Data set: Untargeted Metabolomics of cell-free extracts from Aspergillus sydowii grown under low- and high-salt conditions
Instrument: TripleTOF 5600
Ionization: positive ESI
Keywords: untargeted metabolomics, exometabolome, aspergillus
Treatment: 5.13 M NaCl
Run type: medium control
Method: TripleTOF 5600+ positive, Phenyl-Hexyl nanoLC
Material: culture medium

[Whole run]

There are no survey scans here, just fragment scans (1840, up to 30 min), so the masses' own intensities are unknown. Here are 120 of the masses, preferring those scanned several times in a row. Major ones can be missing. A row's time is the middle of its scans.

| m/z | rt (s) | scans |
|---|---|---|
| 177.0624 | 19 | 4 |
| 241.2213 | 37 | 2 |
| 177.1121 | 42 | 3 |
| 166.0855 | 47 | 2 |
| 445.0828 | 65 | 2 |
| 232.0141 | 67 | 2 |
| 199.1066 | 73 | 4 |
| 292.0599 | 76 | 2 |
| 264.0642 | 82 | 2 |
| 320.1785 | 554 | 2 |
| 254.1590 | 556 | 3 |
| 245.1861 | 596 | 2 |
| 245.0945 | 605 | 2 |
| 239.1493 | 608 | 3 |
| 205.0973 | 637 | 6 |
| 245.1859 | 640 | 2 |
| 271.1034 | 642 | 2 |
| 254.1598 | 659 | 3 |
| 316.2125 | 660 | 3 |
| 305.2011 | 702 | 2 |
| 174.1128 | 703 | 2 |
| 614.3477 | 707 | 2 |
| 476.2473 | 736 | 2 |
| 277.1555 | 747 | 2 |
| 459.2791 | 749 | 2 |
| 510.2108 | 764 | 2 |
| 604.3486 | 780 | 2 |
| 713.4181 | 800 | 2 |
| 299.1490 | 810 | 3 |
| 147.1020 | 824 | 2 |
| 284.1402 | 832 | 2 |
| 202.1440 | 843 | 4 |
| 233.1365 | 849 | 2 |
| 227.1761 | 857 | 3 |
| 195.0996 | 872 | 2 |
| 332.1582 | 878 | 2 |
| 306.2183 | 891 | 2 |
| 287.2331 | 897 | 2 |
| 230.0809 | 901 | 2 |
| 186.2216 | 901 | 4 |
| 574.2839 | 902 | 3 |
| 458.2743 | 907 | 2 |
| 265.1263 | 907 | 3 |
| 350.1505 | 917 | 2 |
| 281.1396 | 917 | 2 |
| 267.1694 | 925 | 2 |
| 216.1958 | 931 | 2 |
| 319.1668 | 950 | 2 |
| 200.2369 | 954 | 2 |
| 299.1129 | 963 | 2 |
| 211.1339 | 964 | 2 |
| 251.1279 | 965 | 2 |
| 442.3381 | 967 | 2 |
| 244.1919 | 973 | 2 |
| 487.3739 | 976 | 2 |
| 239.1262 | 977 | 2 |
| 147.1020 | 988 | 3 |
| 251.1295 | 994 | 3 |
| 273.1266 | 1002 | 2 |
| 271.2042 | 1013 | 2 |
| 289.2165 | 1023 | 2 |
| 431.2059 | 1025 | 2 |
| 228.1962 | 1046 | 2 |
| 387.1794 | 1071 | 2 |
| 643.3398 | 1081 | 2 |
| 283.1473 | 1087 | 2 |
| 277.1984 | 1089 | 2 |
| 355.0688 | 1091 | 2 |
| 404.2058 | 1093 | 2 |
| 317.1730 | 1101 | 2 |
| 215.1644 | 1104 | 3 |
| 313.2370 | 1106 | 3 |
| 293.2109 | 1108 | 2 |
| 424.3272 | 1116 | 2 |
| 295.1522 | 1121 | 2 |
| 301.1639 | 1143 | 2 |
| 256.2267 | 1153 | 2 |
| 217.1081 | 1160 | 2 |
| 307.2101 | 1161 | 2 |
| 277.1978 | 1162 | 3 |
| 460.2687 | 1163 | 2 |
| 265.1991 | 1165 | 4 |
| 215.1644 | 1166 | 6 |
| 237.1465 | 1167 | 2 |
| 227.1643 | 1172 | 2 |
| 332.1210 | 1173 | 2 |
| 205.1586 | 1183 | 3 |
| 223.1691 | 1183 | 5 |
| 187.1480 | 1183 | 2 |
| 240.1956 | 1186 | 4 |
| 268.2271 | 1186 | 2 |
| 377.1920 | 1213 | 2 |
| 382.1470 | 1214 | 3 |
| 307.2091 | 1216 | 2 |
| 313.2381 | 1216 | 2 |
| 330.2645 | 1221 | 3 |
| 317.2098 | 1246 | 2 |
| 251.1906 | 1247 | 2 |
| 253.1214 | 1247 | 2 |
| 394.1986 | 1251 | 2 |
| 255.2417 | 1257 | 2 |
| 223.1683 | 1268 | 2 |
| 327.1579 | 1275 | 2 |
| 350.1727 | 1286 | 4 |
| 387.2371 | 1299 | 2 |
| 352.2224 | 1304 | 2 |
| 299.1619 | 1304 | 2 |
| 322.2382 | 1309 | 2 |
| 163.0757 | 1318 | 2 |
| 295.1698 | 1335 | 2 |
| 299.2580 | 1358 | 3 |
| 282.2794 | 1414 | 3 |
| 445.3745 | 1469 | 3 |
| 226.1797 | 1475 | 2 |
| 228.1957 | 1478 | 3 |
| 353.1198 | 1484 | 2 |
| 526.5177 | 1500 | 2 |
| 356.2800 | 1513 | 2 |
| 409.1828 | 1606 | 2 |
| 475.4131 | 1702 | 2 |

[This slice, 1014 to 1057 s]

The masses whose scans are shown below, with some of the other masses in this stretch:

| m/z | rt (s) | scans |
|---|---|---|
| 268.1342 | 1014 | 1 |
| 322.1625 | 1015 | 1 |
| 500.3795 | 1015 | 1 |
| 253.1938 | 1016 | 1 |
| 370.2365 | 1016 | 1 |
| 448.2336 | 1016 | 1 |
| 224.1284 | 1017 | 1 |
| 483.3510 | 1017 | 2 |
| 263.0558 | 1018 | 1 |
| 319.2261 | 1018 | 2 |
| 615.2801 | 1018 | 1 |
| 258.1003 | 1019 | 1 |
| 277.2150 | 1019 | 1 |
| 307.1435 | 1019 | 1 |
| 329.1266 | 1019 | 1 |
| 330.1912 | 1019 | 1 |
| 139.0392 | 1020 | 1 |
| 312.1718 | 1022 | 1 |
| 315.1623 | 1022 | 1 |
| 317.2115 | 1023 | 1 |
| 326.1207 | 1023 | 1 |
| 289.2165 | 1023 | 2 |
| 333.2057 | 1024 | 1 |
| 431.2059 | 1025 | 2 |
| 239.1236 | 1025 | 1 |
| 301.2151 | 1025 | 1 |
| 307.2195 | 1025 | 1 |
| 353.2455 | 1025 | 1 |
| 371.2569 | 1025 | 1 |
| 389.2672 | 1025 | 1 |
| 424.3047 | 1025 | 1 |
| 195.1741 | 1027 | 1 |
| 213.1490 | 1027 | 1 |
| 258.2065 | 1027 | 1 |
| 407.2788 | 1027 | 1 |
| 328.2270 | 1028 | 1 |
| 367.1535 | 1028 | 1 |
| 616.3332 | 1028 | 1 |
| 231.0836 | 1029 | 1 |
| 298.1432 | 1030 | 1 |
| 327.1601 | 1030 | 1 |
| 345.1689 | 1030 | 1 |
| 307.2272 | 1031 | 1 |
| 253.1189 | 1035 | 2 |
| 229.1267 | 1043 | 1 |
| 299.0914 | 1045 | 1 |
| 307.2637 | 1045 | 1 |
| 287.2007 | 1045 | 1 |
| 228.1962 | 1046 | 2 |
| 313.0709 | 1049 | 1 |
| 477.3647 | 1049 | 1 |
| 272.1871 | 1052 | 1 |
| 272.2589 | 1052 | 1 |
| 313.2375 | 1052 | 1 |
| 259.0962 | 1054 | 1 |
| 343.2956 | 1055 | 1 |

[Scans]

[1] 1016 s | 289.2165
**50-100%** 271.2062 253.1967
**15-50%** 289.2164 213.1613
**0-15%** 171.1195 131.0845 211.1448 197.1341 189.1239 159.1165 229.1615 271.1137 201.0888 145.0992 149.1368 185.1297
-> Best ion formula, uncertain: C19H29O2+. Another ion of the same compound would help confirm this.
Peaks: 289.2164 = C19H29O2+ precursor; 271.2062 = C19H27O+ (loss of H2O); 253.1967 = C19H25+ (loss of 2 H2O); 159.1165 = C12H15+; 131.0845 = C10H11+

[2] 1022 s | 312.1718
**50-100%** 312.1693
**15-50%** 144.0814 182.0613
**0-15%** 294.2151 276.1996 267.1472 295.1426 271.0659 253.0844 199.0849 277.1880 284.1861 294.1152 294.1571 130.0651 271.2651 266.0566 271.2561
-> Best ion formula, uncertain: C18H22N3O2+.

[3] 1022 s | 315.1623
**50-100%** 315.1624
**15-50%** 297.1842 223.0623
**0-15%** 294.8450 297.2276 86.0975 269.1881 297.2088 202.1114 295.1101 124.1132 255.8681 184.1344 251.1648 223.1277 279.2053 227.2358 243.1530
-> Best ion formula, uncertain: C19H24ClN2+. A better scan would help confirm this.

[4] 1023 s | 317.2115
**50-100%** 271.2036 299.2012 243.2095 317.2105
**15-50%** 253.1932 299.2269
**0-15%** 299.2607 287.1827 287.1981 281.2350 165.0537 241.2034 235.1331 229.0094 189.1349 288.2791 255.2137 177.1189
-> Likely formula C20H28O3 ([M+H]+, ion C20H29O3+).
Peaks: 317.2105 = C20H29O3+ precursor; 299.2012 = C20H27O2+ (loss of H2O); 271.2036 = C19H27O+ (loss of CH2O2); 255.2137 = C19H27+ (loss of CH2O3); 253.1932 = C19H25+ (loss of CH2O2 + H2O); 243.2095 = C18H27+ (loss of C2H2O3); 235.1331 = C14H19O3+ (loss of C6H10); 165.0537 = C9H9O3+
Ranked candidates for C20H28O3 [M+H]+: Gibberellin A12 aldehyde, C=C1CC23CC1CCC2C1(C)CCCC(C)(C(=O)O)C1C3C=O (9%); C=CC1(C)CC2CCC3C(C)(C(=O)O)CCCC3(C)C2=CC1=O (3%); other (88%)

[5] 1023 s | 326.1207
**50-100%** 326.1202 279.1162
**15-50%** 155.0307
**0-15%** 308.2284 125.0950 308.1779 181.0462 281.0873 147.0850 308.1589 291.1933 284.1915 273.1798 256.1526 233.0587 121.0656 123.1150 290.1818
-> Best ion formula, uncertain: C13H21NNaO7+. A better scan would help confirm this.

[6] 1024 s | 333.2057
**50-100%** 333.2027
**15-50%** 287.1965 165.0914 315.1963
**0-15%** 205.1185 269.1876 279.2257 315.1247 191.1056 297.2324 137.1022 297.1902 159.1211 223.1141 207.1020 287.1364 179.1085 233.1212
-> Precursor loses H2O to 315.1963, CH2O2 + H2O to 269.1876.

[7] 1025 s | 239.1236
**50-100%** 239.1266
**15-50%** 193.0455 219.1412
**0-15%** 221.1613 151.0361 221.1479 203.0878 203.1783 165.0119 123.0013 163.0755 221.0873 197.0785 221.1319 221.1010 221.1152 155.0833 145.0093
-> Best ion formula, uncertain: C11H20NaO4+. Another ion of the same compound would help confirm this.

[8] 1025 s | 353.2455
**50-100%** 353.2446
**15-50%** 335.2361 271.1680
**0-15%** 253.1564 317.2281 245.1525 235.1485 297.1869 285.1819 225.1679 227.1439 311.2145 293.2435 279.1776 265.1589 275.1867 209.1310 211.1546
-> Ion formula C24H33O2+; adduct and structure open.
Peaks: 353.2446 = C24H33O2+ precursor; 335.2361 = C24H31O+ (loss of H2O); 317.2281 = C24H29+ (loss of 2 H2O); 297.1869 = C20H25O2+ (loss of C4H8); 279.1776 = C20H23O+ (loss of C4H10O); 271.1680 = C18H23O2+ (loss of C6H10); 265.1589 = C19H21O+ (loss of C5H12O); 245.1525 = C16H21O2+; 235.1485 = C18H19+; 227.1439 = C16H19O+; 209.1310 = C16H17+

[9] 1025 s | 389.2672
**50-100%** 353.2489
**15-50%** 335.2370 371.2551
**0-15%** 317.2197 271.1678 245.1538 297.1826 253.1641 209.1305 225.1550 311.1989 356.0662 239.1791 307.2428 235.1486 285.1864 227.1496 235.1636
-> Ion formula C24H37O4+; adduct and structure open.
Peaks: 353.2489 = C24H33O2+ (loss of 2 H2O); 335.2370 = C24H31O+ (loss of 3 H2O); 271.1678 = C18H23O2+; 245.1538 = C16H21O2+

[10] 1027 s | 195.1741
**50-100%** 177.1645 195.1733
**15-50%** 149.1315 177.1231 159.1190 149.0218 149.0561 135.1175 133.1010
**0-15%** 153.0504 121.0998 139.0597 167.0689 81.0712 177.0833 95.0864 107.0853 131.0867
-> Ion formula C13H23O+; adduct and structure open.
Peaks: 195.1733 = C13H23O+ precursor; 177.1645 = C13H21+ (loss of H2O); 149.1315 = C11H17+ (loss of C2H6O); 135.1175 = C10H15+ (loss of C3H8O); 133.1010 = C10H13+; 107.0853 = C8H11+ (loss of C5H12O); 95.0864 = C7H11+; 81.0712 = C6H9+
Ranked candidates for C13H22O [M+H]+: Theaspirane, CC1=CCCC(C)(C)C12CCC(C)O2 (25%); other (75%)

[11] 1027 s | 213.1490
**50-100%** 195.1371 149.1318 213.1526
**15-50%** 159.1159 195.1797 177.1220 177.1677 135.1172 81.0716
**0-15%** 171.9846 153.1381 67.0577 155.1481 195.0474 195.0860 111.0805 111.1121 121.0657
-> Tentative formulas, best first: C12H21O3+ 0.90. Under C12H21O3+: assigned product ions: 195.1371 C12H19O2+, 159.1159 C12H15+, 149.1318 C11H17+, 135.1172 C10H15+, 111.0805 C7H11O+, 81.0716 C6H9+. Precursor loses CH2O2 + H2O to 149.1318.

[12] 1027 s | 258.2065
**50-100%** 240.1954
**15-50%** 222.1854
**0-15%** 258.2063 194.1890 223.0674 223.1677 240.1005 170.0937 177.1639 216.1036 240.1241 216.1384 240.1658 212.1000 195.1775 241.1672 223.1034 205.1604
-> Ion formula C14H28NO3+; adduct and structure open.
Peaks: 258.2063 = C14H28NO3+ precursor; 240.1954 = C14H26NO2+ (loss of H2O); 223.1677 = C14H23O2+ (loss of H2O + NH3); 222.1854 = C14H24NO+ (loss of 2 H2O); 194.1890 = C13H24N+ (loss of CH2O2 + H2O); 177.1639 = C13H21+

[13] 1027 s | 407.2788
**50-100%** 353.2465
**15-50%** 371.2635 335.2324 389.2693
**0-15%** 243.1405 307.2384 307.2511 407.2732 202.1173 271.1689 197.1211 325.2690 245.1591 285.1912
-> Likely 3-alpha-7-beta-12-keto, CC(CCC(=O)O)C1CCC2C3C(O)CC4CC(O)CCC4(C)C3CC(=O)C12C or a close isomer (C24H38O5, [M+H]+). Class: Steroids and steroid derivatives. A better scan would help confirm this.
Peaks: 389.2693 = C24H37O4+ (loss of H2O); 353.2465 = C24H33O2+ (loss of 3 H2O); 307.2511 = C16H35O5+
Ranked candidates for C24H38O5 [M+H]+: 3-alpha-7-beta-12-keto, CC(CCC(=O)O)C1CCC2C3C(O)CC4CC(O)CCC4(C)C3CC(=O)C12C (47%); 3alpha,12beta-Dihydroxy-11-oxo-5beta-cholan-24-oic Acid, CC(CCC(=O)O)C1CCC2C3CCC4CC(O)CCC4(C)C3C(=O)C(O)C12C (4%); CC(CCC(=O)O)C1CC(=O)C2C3CCC4CC(O)CCC4(C)C3CC(O)C12C (3%); other (46%)

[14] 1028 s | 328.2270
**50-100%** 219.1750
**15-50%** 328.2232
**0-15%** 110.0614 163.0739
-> Best ion formula, uncertain: C21H30NO2+.
Peaks: 219.1750 = C15H23O+; 110.0614 = C6H8NO+
Ranked candidates for C21H29NO2 [M+H]+: Norelgestromin, C#CC1(O)CCC2C3CCC4=CC(=NO)CCC4C3CCC21CC (8%); 2,6-ditert-butyl-4-[(4-hydroxyanilino)methyl]phenol, CC(C)(C)c1cc(CNc2ccc(O)cc2)cc(C(C)(C)C)c1O (5%); other (87%)

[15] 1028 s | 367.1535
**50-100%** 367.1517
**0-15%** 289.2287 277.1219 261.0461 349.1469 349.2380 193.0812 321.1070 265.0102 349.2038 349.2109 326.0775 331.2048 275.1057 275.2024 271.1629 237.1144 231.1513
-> Ion formula C20H24NaO5+; adduct and structure open. Another ion of the same compound would help confirm this.

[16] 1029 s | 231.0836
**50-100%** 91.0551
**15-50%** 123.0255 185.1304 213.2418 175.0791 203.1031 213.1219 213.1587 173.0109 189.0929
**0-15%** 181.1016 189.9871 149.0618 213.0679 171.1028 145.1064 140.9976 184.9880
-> Tentative formulas, best first: C14H15OS+ 0.11. Fragments with one fitting formula: 91.0551 C7H7+.

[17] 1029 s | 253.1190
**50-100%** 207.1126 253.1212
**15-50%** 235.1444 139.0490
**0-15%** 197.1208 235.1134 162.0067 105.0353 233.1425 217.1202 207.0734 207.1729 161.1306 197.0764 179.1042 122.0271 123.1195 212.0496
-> Likely formula C12H16N2O4 ([M+H]+, ion C12H17N2O4+).
Peaks: 253.1212 = C12H17N2O4+ precursor; 207.1126 = C11H15N2O2+ (loss of CH2O2); 139.0490 = C6H7N2O2+

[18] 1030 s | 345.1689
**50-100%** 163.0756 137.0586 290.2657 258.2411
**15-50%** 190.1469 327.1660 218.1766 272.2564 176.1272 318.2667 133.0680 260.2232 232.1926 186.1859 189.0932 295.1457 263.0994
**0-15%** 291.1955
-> Ion formula C20H25O5+; adduct and structure open.

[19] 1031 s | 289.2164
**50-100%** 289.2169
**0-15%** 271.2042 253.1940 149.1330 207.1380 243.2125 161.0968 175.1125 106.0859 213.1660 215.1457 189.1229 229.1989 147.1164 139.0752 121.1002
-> Ion formula C19H29O2+; adduct and structure open.
Peaks: 289.2169 = C19H29O2+ precursor; 271.2042 = C19H27O+ (loss of H2O); 253.1940 = C19H25+ (loss of 2 H2O); 243.2125 = C18H27+ (loss of CH2O2); 213.1660 = C16H21+ (loss of C3H8O2); 207.1380 = C13H19O2+ (loss of C6H10); 175.1125 = C12H15O+; 161.0968 = C11H13O+; 149.1330 = C11H17+

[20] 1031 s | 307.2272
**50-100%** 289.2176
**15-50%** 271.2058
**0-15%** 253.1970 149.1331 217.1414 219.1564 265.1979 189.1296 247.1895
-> Likely formula C19H30O3 ([M+H]+, ion C19H31O3+).
Peaks: 289.2176 = C19H29O2+ (loss of H2O); 271.2058 = C19H27O+ (loss of 2 H2O); 253.1970 = C19H25+ (loss of 3 H2O); 149.1331 = C11H17+

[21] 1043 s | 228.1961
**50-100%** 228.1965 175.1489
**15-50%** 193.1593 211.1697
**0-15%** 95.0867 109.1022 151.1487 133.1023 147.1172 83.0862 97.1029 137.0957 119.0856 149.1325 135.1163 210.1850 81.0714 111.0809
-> Ion formula C13H26NO2+; adduct and structure open.
Peaks: 228.1965 = C13H26NO2+ precursor; 211.1697 = C13H23O2+ (loss of NH3); 210.1850 = C13H24NO+ (loss of H2O); 193.1593 = C13H21O+ (loss of H2O + NH3); 175.1489 = C13H19+ (loss of 2 H2O + NH3); 151.1487 = C11H19+ (loss of C2H7NO2); 149.1325 = C11H17+; 147.1172 = C11H15+; 135.1163 = C10H15+; 133.1023 = C10H13+; 119.0856 = C9H11+; 109.1022 = C8H13+; 97.1029 = C7H13+; 95.0867 = C7H11+; 83.0862 = C6H11+; 81.0714 = C6H9+

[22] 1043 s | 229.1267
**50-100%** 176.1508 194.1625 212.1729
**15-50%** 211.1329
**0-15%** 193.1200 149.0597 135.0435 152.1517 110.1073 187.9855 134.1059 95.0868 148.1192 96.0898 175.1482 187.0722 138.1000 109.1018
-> Fragments with one fitting formula: 109.1018 C8H13+, 95.0868 C7H11+.

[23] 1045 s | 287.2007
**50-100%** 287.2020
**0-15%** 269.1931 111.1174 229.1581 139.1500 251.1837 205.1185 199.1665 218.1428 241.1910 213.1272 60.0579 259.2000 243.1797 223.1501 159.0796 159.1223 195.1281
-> Ion formula C19H27O2+; adduct and structure open.
Peaks: 287.2020 = C19H27O2+ precursor; 269.1931 = C19H25O+ (loss of H2O); 229.1581 = C16H21O+ (loss of C3H6O); 223.1501 = C17H19+; 213.1272 = C15H17O+ (loss of C4H10O); 159.0796 = C11H11O+; 139.1500 = C10H19+; 111.1174 = C8H15+

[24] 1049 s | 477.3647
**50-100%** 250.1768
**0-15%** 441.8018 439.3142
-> Likely formula C13H25NO2 ([2M+Na]+, ion C26H50N2NaO4+). Another ion of the same compound would help confirm this.
Peaks: 250.1768 = C13H25NNaO2+

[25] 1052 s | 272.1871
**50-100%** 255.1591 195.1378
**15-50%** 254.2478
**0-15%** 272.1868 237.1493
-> Likely formula C14H22O4 ([M+NH4]+, ion C14H26NO4+).
Peaks: 272.1868 = C14H26NO4+ precursor; 255.1591 = C14H23O4+ (loss of NH3); 195.1378 = C12H19O2+ (loss of C2H7NO2)

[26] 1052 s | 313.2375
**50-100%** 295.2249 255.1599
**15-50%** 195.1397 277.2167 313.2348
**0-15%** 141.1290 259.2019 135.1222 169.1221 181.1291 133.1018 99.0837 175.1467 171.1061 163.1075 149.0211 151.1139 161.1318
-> Likely formula C18H32O4 ([M+H]+, ion C18H33O4+).
Peaks: 313.2348 = C18H33O4+ precursor; 295.2249 = C18H31O3+ (loss of H2O); 277.2167 = C18H29O2+ (loss of 2 H2O); 255.1599 = C14H23O4+ (loss of C4H10); 195.1397 = C12H19O2+; 169.1221 = C10H17O2+; 141.1290 = C9H17O+; 133.1018 = C10H13+

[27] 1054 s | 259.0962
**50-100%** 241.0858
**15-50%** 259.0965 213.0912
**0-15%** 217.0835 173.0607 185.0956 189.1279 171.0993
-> Likely formula C15H14O4 ([M+H]+, ion C15H15O4+).
Peaks: 259.0965 = C15H15O4+ precursor; 241.0858 = C15H13O3+ (loss of H2O); 213.0912 = C14H13O2+ (loss of CH2O2); 185.0956 = C13H13O+ (loss of C2H2O3); 173.0607 = C11H9O2+ (loss of C4H6O2)

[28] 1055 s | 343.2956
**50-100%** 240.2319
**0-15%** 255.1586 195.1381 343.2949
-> Ion formula C19H39N2O3+; adduct and structure open.
Peaks: 343.2949 = C19H39N2O3+ precursor; 240.2319 = C15H30NO+

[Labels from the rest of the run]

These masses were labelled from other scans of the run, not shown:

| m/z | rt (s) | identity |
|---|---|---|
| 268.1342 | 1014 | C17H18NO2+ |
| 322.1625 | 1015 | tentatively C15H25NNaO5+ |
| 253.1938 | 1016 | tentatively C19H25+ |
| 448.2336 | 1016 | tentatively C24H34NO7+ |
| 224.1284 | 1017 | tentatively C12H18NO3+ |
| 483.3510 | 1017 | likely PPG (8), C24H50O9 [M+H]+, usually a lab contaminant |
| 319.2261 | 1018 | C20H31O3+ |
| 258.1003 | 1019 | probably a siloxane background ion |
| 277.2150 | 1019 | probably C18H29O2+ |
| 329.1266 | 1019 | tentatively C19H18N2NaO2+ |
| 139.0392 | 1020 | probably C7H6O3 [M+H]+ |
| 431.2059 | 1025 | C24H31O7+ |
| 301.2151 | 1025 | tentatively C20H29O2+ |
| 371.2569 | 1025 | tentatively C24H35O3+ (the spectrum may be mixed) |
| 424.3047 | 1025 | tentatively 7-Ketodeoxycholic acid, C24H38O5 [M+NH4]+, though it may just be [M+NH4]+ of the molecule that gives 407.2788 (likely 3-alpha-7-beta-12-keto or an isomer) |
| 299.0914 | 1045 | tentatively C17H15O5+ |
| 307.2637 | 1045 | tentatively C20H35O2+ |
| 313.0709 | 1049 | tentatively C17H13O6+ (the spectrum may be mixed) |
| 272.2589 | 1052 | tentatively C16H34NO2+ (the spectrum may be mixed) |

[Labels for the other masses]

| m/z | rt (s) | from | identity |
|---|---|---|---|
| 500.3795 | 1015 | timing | probably [M+NH4]+ of the molecule that gives 483.3510 (likely PPG (8)), usually a lab contaminant |
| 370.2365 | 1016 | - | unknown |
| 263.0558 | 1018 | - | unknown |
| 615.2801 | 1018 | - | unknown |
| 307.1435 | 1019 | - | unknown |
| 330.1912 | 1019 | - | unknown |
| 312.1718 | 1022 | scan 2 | tentatively C18H22N3O2+ |
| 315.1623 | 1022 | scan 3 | tentatively C19H24ClN2+ |
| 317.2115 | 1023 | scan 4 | probably C20H28O3 [M+H]+ |
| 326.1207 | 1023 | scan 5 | tentatively C13H21NNaO7+ |
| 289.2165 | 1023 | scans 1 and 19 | tentatively C19H29O2+ |
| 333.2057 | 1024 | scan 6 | unknown |
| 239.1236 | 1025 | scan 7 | tentatively C11H20NaO4+ |
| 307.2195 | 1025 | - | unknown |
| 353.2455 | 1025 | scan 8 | C24H33O2+ |
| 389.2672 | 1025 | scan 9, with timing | probably [M+H-H2O]+ of the molecule that gives 407.2788 (likely 3-alpha-7-beta-12-keto or an isomer) |
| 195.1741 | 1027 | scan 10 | C13H23O+ |
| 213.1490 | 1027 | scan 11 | unknown |
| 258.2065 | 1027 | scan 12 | C14H28NO3+ |
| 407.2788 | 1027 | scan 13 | likely 3-alpha-7-beta-12-keto or an isomer, C24H38O5 [M+H]+ |
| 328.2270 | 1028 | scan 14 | tentatively C21H30NO2+ |
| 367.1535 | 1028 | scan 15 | probably C20H24NaO5+ |
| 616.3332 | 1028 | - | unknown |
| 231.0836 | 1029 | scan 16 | unknown |
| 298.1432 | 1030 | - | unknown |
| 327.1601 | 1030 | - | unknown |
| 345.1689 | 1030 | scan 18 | probably C20H25O5+ |
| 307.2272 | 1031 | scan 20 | probably C19H30O3 [M+H]+ |
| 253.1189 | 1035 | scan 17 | probably C12H16N2O4 [M+H]+ |
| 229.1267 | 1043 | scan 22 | unknown |
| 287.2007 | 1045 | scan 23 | C19H27O2+ |
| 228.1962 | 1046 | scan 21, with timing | probably [M+H]+ of the molecule that gives 477.3647 (C13H25NO2) |
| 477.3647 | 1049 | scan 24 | probably C13H25NO2 [2M+Na]+ |
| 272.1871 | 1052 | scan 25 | probably C14H22O4 [M+NH4]+ |
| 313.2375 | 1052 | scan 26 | probably C18H32O4 [M+H]+ |
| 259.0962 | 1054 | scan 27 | probably C15H14O4 [M+H]+ |
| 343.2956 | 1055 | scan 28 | C19H39N2O3+ |

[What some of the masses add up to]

- At 1017 s, 2 masses probably come from one molecule, likely PPG (8) (C24H50O9), usually a lab contaminant: 483.3510 [M+H]+ and 500.3795 [M+NH4]+.
- At 1027 s, 2 masses probably come from one molecule, likely 3-alpha-7-beta-12-keto or an isomer (C24H38O5): 407.2788 [M+H]+ and 389.2672 [M+H-H2O]+.
- At 1049 s, 2 masses probably come from one molecule, C13H25NO2: 477.3647 [2M+Na]+ and 228.1962 [M+H]+.